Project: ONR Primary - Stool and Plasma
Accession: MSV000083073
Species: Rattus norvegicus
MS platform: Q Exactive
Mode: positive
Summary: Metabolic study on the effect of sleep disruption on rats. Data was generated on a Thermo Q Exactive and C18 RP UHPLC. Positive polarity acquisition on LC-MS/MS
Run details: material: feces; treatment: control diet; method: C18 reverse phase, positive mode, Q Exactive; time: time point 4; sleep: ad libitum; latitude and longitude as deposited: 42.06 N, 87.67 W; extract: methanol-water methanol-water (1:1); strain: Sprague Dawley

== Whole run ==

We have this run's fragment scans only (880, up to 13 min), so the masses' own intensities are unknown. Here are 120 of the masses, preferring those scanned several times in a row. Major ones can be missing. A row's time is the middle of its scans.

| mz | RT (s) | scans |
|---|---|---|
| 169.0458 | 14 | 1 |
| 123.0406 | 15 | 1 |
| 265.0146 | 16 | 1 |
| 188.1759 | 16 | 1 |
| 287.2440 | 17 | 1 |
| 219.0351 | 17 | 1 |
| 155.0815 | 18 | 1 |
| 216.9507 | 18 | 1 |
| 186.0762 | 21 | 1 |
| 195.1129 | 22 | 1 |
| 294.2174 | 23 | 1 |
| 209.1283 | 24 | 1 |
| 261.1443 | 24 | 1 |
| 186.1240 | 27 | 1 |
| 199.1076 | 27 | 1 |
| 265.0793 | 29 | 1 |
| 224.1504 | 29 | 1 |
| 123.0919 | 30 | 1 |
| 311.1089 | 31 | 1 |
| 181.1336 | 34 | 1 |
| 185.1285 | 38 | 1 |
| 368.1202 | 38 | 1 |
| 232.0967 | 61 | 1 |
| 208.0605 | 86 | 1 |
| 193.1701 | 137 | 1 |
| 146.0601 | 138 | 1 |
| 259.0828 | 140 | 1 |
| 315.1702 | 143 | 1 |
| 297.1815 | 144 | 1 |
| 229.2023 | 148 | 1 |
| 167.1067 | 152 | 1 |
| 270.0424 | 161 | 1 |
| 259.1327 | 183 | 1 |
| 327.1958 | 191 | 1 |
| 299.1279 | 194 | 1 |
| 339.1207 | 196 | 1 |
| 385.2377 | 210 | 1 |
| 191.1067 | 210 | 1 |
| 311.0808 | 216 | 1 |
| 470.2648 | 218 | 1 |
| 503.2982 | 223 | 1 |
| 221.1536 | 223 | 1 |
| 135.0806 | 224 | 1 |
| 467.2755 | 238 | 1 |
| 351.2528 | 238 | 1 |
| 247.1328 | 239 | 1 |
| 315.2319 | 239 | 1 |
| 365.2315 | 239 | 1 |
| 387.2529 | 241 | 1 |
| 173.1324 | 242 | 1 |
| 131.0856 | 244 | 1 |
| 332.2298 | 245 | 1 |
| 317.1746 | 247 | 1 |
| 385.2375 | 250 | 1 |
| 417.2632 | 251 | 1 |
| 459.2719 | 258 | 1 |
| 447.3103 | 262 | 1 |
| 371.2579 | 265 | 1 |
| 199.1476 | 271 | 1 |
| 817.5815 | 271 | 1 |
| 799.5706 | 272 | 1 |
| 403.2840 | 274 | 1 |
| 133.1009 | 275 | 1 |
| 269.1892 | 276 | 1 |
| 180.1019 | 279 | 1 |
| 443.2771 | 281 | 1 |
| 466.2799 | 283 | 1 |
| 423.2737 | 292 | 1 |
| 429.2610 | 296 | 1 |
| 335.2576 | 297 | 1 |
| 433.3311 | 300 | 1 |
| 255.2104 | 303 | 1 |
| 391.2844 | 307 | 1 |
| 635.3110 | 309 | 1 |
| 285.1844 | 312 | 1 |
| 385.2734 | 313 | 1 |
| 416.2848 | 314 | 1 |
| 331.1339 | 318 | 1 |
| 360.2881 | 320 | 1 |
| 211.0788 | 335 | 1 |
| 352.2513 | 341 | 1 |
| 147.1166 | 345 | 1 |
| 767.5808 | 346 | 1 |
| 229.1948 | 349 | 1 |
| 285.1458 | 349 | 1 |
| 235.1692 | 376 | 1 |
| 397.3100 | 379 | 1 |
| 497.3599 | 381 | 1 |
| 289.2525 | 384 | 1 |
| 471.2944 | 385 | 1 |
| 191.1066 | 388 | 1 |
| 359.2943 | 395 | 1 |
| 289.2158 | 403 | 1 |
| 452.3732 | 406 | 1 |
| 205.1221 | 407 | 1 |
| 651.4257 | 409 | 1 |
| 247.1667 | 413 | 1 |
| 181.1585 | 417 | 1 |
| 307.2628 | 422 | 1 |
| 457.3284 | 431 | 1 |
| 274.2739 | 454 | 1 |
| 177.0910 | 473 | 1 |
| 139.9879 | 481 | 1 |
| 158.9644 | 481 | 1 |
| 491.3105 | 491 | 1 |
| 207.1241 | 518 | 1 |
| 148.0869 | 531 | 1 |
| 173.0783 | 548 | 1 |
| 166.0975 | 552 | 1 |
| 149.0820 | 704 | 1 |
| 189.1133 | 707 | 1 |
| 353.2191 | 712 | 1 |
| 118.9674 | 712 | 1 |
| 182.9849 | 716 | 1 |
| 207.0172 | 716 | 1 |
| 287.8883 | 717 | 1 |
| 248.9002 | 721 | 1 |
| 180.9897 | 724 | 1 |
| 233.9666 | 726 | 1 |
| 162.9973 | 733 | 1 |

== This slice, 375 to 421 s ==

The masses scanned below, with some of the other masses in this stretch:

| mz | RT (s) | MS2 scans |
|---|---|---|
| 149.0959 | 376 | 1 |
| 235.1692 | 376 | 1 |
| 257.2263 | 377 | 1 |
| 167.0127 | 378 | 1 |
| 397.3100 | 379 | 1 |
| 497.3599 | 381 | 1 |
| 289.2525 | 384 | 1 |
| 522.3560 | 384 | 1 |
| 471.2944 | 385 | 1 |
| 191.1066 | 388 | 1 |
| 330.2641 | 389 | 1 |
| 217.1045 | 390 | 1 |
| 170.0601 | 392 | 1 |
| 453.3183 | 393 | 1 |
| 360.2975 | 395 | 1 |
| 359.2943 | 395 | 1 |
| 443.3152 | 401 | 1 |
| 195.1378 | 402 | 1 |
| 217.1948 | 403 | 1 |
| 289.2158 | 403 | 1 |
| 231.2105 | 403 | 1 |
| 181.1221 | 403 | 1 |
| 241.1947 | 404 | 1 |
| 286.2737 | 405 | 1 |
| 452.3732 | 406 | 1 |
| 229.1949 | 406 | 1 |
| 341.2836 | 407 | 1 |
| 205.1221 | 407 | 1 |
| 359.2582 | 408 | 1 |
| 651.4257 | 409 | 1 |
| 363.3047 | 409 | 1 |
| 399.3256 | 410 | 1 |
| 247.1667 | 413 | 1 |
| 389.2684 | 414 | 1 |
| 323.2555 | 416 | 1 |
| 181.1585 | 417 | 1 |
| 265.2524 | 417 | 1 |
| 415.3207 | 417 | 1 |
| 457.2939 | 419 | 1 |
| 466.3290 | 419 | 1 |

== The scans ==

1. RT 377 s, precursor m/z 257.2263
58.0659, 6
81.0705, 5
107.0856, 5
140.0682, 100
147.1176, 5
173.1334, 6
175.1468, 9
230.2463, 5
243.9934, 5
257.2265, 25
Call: Composition C19H29+; not identified further. This scan alone may not settle the call. Much of the strong signal is not assigned to this ion.

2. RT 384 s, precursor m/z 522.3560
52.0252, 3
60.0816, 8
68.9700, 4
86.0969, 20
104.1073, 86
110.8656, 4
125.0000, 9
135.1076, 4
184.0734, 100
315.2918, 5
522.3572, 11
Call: Level 3: LPC 18:1 | C26H52NO7P | [M+H]+.
Assigned peaks: 60.0816 C3H10N+; 86.0969 C5H12N+; 104.1073 C5H14NO+; 125.0000 C2H6O4P+; 184.0734 C5H15NO4P+; 522.3572 C26H53NO7P+ precursor

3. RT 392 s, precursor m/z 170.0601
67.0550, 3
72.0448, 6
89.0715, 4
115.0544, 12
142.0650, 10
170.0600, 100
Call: Composition C11H8NO+; not identified further. Estimated probability 1.00.
Assigned peaks: 115.0544 C9H7+ loss of C2HNO; 142.0650 C10H8N+ loss of CO; 170.0600 C11H8NO+ precursor

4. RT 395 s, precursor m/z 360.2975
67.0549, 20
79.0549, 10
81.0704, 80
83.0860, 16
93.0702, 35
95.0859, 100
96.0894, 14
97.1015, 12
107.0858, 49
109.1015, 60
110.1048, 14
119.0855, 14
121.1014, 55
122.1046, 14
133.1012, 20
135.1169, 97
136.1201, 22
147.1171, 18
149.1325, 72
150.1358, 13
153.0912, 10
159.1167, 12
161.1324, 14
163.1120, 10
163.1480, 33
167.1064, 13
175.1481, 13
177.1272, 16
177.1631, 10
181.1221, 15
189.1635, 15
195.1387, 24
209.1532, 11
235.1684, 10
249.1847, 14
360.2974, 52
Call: [M+H-H2O]+ of C24H40O3; best candidate, uncertain: Lithocholic acid, CC(CCC(=O)O)C1CCC2C3CCC4CC(O)CCC4(C)C3CCC12C. The selected precursor is its M+1 isotope peak. Estimated probability 0.56.

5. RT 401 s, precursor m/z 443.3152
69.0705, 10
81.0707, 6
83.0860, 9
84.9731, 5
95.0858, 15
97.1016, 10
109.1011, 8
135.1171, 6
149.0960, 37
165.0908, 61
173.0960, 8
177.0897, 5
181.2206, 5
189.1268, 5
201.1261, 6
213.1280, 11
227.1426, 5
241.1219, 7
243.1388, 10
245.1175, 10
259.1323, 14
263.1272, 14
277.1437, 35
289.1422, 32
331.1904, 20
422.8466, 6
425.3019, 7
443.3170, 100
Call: Composition C28H43O4+; not identified further. Estimated probability 0.95.
Assigned peaks: 69.0705 C5H9+; 81.0707 C6H9+; 83.0860 C6H11+; 95.0858 C7H11+; 97.1016 C7H13+; 109.1011 C8H13+; 135.1171 C10H15+; 149.0960 C10H13O+; 165.0908 C10H13O2+; 173.0960 C12H13O+; 189.1268 C13H17O+; 213.1280 C15H17O+; 227.1426 C16H19O+; 241.1219 C16H17O2+; 243.1388 C16H19O2+; 245.1175 C15H17O3+; 263.1272 C15H19O4+; 277.1437 C16H21O4+; 331.1904 C20H27O4+; 443.3170 C28H43O4+ precursor

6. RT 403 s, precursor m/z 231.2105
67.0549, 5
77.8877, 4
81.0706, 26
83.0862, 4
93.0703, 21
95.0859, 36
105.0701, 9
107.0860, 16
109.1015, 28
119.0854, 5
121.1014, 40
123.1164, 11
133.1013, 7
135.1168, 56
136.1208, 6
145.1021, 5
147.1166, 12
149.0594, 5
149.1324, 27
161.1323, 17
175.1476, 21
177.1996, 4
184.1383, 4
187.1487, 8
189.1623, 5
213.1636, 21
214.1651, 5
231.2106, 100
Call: Composition C17H27+; not identified further. Estimated probability 1.00.
Candidates for C17H28O [M+H-H2O]+, with the chance of each: OC1(C2CCC3CCCCC3C2)C2CCCCC21 (0.11); 8-(cyclohepten-1-yl)spiro[4.5]decan-8-ol, OC1(C2=CCCCCC2)CCC2(CCCC2)CC1 (0.05); di(cycloocten-1-yl)methanol, OC(C1=CCCCCCC1)C1=CCCCCCC1 (0.04); none of these (0.80)
Assigned peaks: 67.0549 C5H7+; 81.0706 C6H9+; 83.0862 C6H11+; 93.0703 C7H9+; 95.0859 C7H11+; 105.0701 C8H9+; 107.0860 C8H11+; 109.1015 C8H13+; 119.0854 C9H11+; 121.1014 C9H13+; 123.1164 C9H15+; 133.1013 C10H13+ loss of C7H14; 135.1168 C10H15+ loss of C7H12; 145.1021 C11H13+ loss of C6H14; 147.1166 C11H15+ loss of C6H12; 149.1324 C11H17+ loss of C6H10; 161.1323 C12H17+ loss of C5H10; 175.1476 C13H19+ loss of C4H8; 187.1487 C14H19+ loss of C3H8; 231.2106 C17H27+ precursor

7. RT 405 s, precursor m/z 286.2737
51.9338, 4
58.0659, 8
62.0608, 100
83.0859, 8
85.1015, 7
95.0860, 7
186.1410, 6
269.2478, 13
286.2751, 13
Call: [M+H]+ of NAE 15:0, C17H35NO2 (rule-based lipid annotation).
Assigned peaks: 58.0659 C3H8N+; 62.0608 C2H8NO+; 83.0859 C6H11+; 85.1015 C6H13+; 95.0860 C7H11+; 269.2478 C17H33O2+ loss of NH3; 286.2751 C17H36NO2+ precursor

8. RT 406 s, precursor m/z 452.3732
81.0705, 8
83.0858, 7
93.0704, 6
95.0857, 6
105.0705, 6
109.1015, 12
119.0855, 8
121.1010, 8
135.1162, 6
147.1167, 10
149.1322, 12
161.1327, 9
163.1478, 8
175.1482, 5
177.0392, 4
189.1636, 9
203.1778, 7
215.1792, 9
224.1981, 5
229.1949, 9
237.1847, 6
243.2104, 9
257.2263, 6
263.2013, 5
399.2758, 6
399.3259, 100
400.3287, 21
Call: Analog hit: ChenoDeoxyCholic acid | CC(CCC(=O)O)C1CCC2C3C(O)CC4CC(O)CCC4(C)C3CCC12C | [M+NH4]+ | delta +42.0470 | +C3H6. (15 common, 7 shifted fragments) That gives C27H46O4 ([M+NH4]+). Treat the relationship as a lead only.
Assigned peaks: 81.0705 C6H9+; 83.0858 C6H11+; 93.0704 C7H9+; 95.0857 C7H11+; 105.0705 C8H9+; 109.1015 C8H13+; 119.0855 C9H11+; 121.1010 C9H13+; 135.1162 C10H15+; 147.1167 C11H15+; 149.1322 C11H17+; 161.1327 C12H17+; 163.1478 C12H19+; 175.1482 C13H19+; 189.1636 C14H21+; 215.1792 C16H23+; 229.1949 C17H25+; 237.1847 C15H25O2+; 243.2104 C18H27+; 263.2013 C17H27O2+; 399.3259 C27H43O2+ loss of 2 H2O + NH3

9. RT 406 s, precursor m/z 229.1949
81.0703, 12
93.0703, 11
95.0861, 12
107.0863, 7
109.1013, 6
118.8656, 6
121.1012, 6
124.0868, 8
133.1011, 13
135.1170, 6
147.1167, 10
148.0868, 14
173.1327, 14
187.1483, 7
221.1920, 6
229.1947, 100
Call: Best ion formula, uncertain: C17H25+. Estimated probability 0.75.
Assigned peaks: 81.0703 C6H9+; 93.0703 C7H9+; 95.0861 C7H11+; 107.0863 C8H11+; 109.1013 C8H13+; 121.1012 C9H13+; 133.1011 C10H13+ loss of C7H12; 135.1170 C10H15+ loss of C7H10; 147.1167 C11H15+ loss of C6H10; 173.1327 C13H17+ loss of C4H8; 187.1483 C14H19+ loss of C3H6; 229.1947 C17H25+ precursor

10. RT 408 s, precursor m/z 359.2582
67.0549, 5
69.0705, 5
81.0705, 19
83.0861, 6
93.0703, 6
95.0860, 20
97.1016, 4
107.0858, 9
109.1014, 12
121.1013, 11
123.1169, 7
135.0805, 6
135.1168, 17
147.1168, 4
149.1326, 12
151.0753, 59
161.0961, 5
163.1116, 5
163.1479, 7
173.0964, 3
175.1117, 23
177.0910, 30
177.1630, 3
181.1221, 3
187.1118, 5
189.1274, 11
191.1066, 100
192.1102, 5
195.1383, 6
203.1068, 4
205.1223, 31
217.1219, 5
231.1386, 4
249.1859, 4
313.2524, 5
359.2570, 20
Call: Composition C23H35O3+; not identified further. Estimated probability 1.00.
Assigned peaks: 67.0549 C5H7+; 69.0705 C5H9+; 81.0705 C6H9+; 83.0861 C6H11+; 93.0703 C7H9+; 95.0860 C7H11+; 97.1016 C7H13+; 107.0858 C8H11+; 109.1014 C8H13+; 121.1013 C9H13+; 123.1169 C9H15+; 135.0805 C9H11O+; 135.1168 C10H15+; 149.1326 C11H17+; 151.0753 C9H11O2+; 161.0961 C11H13O+; 163.1116 C11H15O+; 163.1479 C12H19+; 175.1117 C12H15O+; 177.0910 C11H13O2+; 187.1118 C13H15O+; 189.1274 C13H17O+; 191.1066 C12H15O2+; 195.1383 C12H19O2+; 205.1223 C13H17O2+; 217.1219 C14H17O2+; 313.2524 C22H33O+ loss of CH2O2; 359.2570 C23H35O3+ precursor

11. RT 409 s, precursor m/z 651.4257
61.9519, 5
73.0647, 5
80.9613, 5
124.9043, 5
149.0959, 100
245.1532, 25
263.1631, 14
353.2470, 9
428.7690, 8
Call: Tentative formulas, best first: C35H64NaO7S+, score 0.21.

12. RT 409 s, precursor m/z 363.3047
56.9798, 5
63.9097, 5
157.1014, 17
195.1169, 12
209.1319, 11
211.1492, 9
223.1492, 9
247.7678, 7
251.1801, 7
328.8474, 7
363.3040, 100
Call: Composition C27H39+; not identified further. Estimated probability 0.98.
Assigned peaks: 157.1014 C12H13+; 195.1169 C15H15+; 209.1319 C16H17+; 211.1492 C16H19+; 223.1492 C17H19+; 251.1801 C19H23+; 363.3040 C27H39+ precursor

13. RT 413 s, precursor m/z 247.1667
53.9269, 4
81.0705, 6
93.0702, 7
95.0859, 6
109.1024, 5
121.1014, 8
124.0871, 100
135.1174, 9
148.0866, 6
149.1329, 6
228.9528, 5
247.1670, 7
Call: Composition C12H19N6+; not identified further. Estimated probability 0.98.
Assigned peaks: 81.0705 C6H9+; 93.0702 C7H9+; 95.0859 C7H11+; 124.0871 C6H10N3+; 148.0866 C8H10N3+ loss of C4H9N3; 247.1670 C12H19N6+ precursor

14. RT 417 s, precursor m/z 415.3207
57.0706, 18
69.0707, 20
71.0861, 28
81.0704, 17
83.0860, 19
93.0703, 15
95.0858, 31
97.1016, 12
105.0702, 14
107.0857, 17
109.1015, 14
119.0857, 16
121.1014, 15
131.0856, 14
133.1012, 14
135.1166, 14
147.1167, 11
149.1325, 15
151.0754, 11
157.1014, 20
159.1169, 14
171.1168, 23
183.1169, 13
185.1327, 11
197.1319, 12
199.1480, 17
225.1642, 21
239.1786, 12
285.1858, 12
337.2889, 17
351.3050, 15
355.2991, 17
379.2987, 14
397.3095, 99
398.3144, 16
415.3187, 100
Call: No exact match. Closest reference: cholestan-6-oxo-3,5-diol (LMST01010126), CC(C)CCCC(C)C1CCC2C3CC(=O)C4(O)CC(O)CCC4(C)C3CCC12C ([M+H-H2O]+ 401.3414), shifted by +13.9793 (+O -H2). (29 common, 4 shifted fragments) That gives C27H43O3+. The link is tentative.
Assigned peaks: 57.0706 C4H9+; 69.0707 C5H9+; 71.0861 C5H11+; 81.0704 C6H9+; 83.0860 C6H11+; 93.0703 C7H9+; 95.0858 C7H11+; 97.1016 C7H13+; 105.0702 C8H9+; 107.0857 C8H11+; 109.1015 C8H13+; 119.0857 C9H11+; 121.1014 C9H13+; 131.0856 C10H11+; 133.1012 C10H13+; 135.1166 C10H15+; 147.1167 C11H15+; 149.1325 C11H17+; 157.1014 C12H13+; 159.1169 C12H15+; 171.1168 C13H15+; 185.1327 C14H17+; 199.1480 C15H19+; 225.1642 C17H21+; 397.3095 C27H41O2+ loss of H2O; 415.3187 C27H43O3+ precursor

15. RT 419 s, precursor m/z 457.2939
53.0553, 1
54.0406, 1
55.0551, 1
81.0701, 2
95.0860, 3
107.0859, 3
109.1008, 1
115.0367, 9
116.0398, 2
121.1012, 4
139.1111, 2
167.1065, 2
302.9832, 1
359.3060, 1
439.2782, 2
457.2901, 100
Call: Low-mass fragments fit 121.1012 C9H13+, 109.1008 C8H13+, 107.0859 C8H11+, 95.0860 C7H11+, 81.0701 C6H9+.

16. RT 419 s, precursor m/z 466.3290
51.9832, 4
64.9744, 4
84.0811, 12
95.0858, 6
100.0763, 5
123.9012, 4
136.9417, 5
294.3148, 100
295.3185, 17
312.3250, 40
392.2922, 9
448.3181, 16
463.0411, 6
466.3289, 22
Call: Composition C23H49NO6P+; not identified further.

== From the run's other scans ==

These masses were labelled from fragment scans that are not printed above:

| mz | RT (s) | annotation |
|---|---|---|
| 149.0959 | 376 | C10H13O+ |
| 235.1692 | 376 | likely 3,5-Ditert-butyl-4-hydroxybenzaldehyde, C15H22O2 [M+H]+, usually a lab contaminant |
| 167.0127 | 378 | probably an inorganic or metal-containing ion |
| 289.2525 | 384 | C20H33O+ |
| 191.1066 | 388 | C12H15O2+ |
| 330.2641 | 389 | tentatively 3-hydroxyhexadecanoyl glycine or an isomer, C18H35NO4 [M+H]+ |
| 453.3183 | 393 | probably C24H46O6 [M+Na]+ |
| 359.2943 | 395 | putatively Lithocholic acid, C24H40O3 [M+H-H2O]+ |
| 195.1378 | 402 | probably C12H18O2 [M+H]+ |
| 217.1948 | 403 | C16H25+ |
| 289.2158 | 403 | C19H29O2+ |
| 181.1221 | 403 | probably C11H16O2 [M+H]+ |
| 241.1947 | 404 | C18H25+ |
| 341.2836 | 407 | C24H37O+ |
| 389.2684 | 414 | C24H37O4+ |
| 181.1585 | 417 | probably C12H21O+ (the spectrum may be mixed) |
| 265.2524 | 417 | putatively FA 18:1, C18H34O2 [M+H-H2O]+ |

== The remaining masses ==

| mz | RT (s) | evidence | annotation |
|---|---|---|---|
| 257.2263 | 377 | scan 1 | probably C19H29+ (the spectrum may be mixed) |
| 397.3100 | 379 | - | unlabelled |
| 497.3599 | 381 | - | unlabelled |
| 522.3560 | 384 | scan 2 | LPC 18:1, C26H52NO7P [M+H]+ |
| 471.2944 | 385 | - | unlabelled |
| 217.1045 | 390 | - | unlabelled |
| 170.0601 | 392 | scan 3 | C11H8NO+ |
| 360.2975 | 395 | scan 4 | perhaps an isotope peak of C24H39O2+ |
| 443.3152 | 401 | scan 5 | C28H43O4+ |
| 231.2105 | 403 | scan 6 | C17H27+ |
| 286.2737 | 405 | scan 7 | NAE 15:0, C17H35NO2 [M+H]+ |
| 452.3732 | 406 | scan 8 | probably C27H46O4 [M+NH4]+ |
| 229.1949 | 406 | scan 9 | tentatively C17H25+ |
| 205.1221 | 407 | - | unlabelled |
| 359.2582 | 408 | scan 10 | C23H35O3+ |
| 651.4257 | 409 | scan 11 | unlabelled |
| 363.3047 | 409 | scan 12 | C27H39+ |
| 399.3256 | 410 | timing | probably [M+H-2H2O]+ of the molecule that gives 452.3732 (C27H46O4) |
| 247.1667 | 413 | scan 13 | C12H19N6+ |
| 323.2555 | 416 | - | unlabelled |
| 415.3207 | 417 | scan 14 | C27H43O3+ |
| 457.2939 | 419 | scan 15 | unlabelled |
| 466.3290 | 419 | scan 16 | probably C23H49NO6P+ |

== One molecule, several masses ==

- At 406 s, 2 masses probably come from one molecule, C27H46O4: 452.3732 [M+NH4]+ and 399.3256 [M+H-2H2O]+.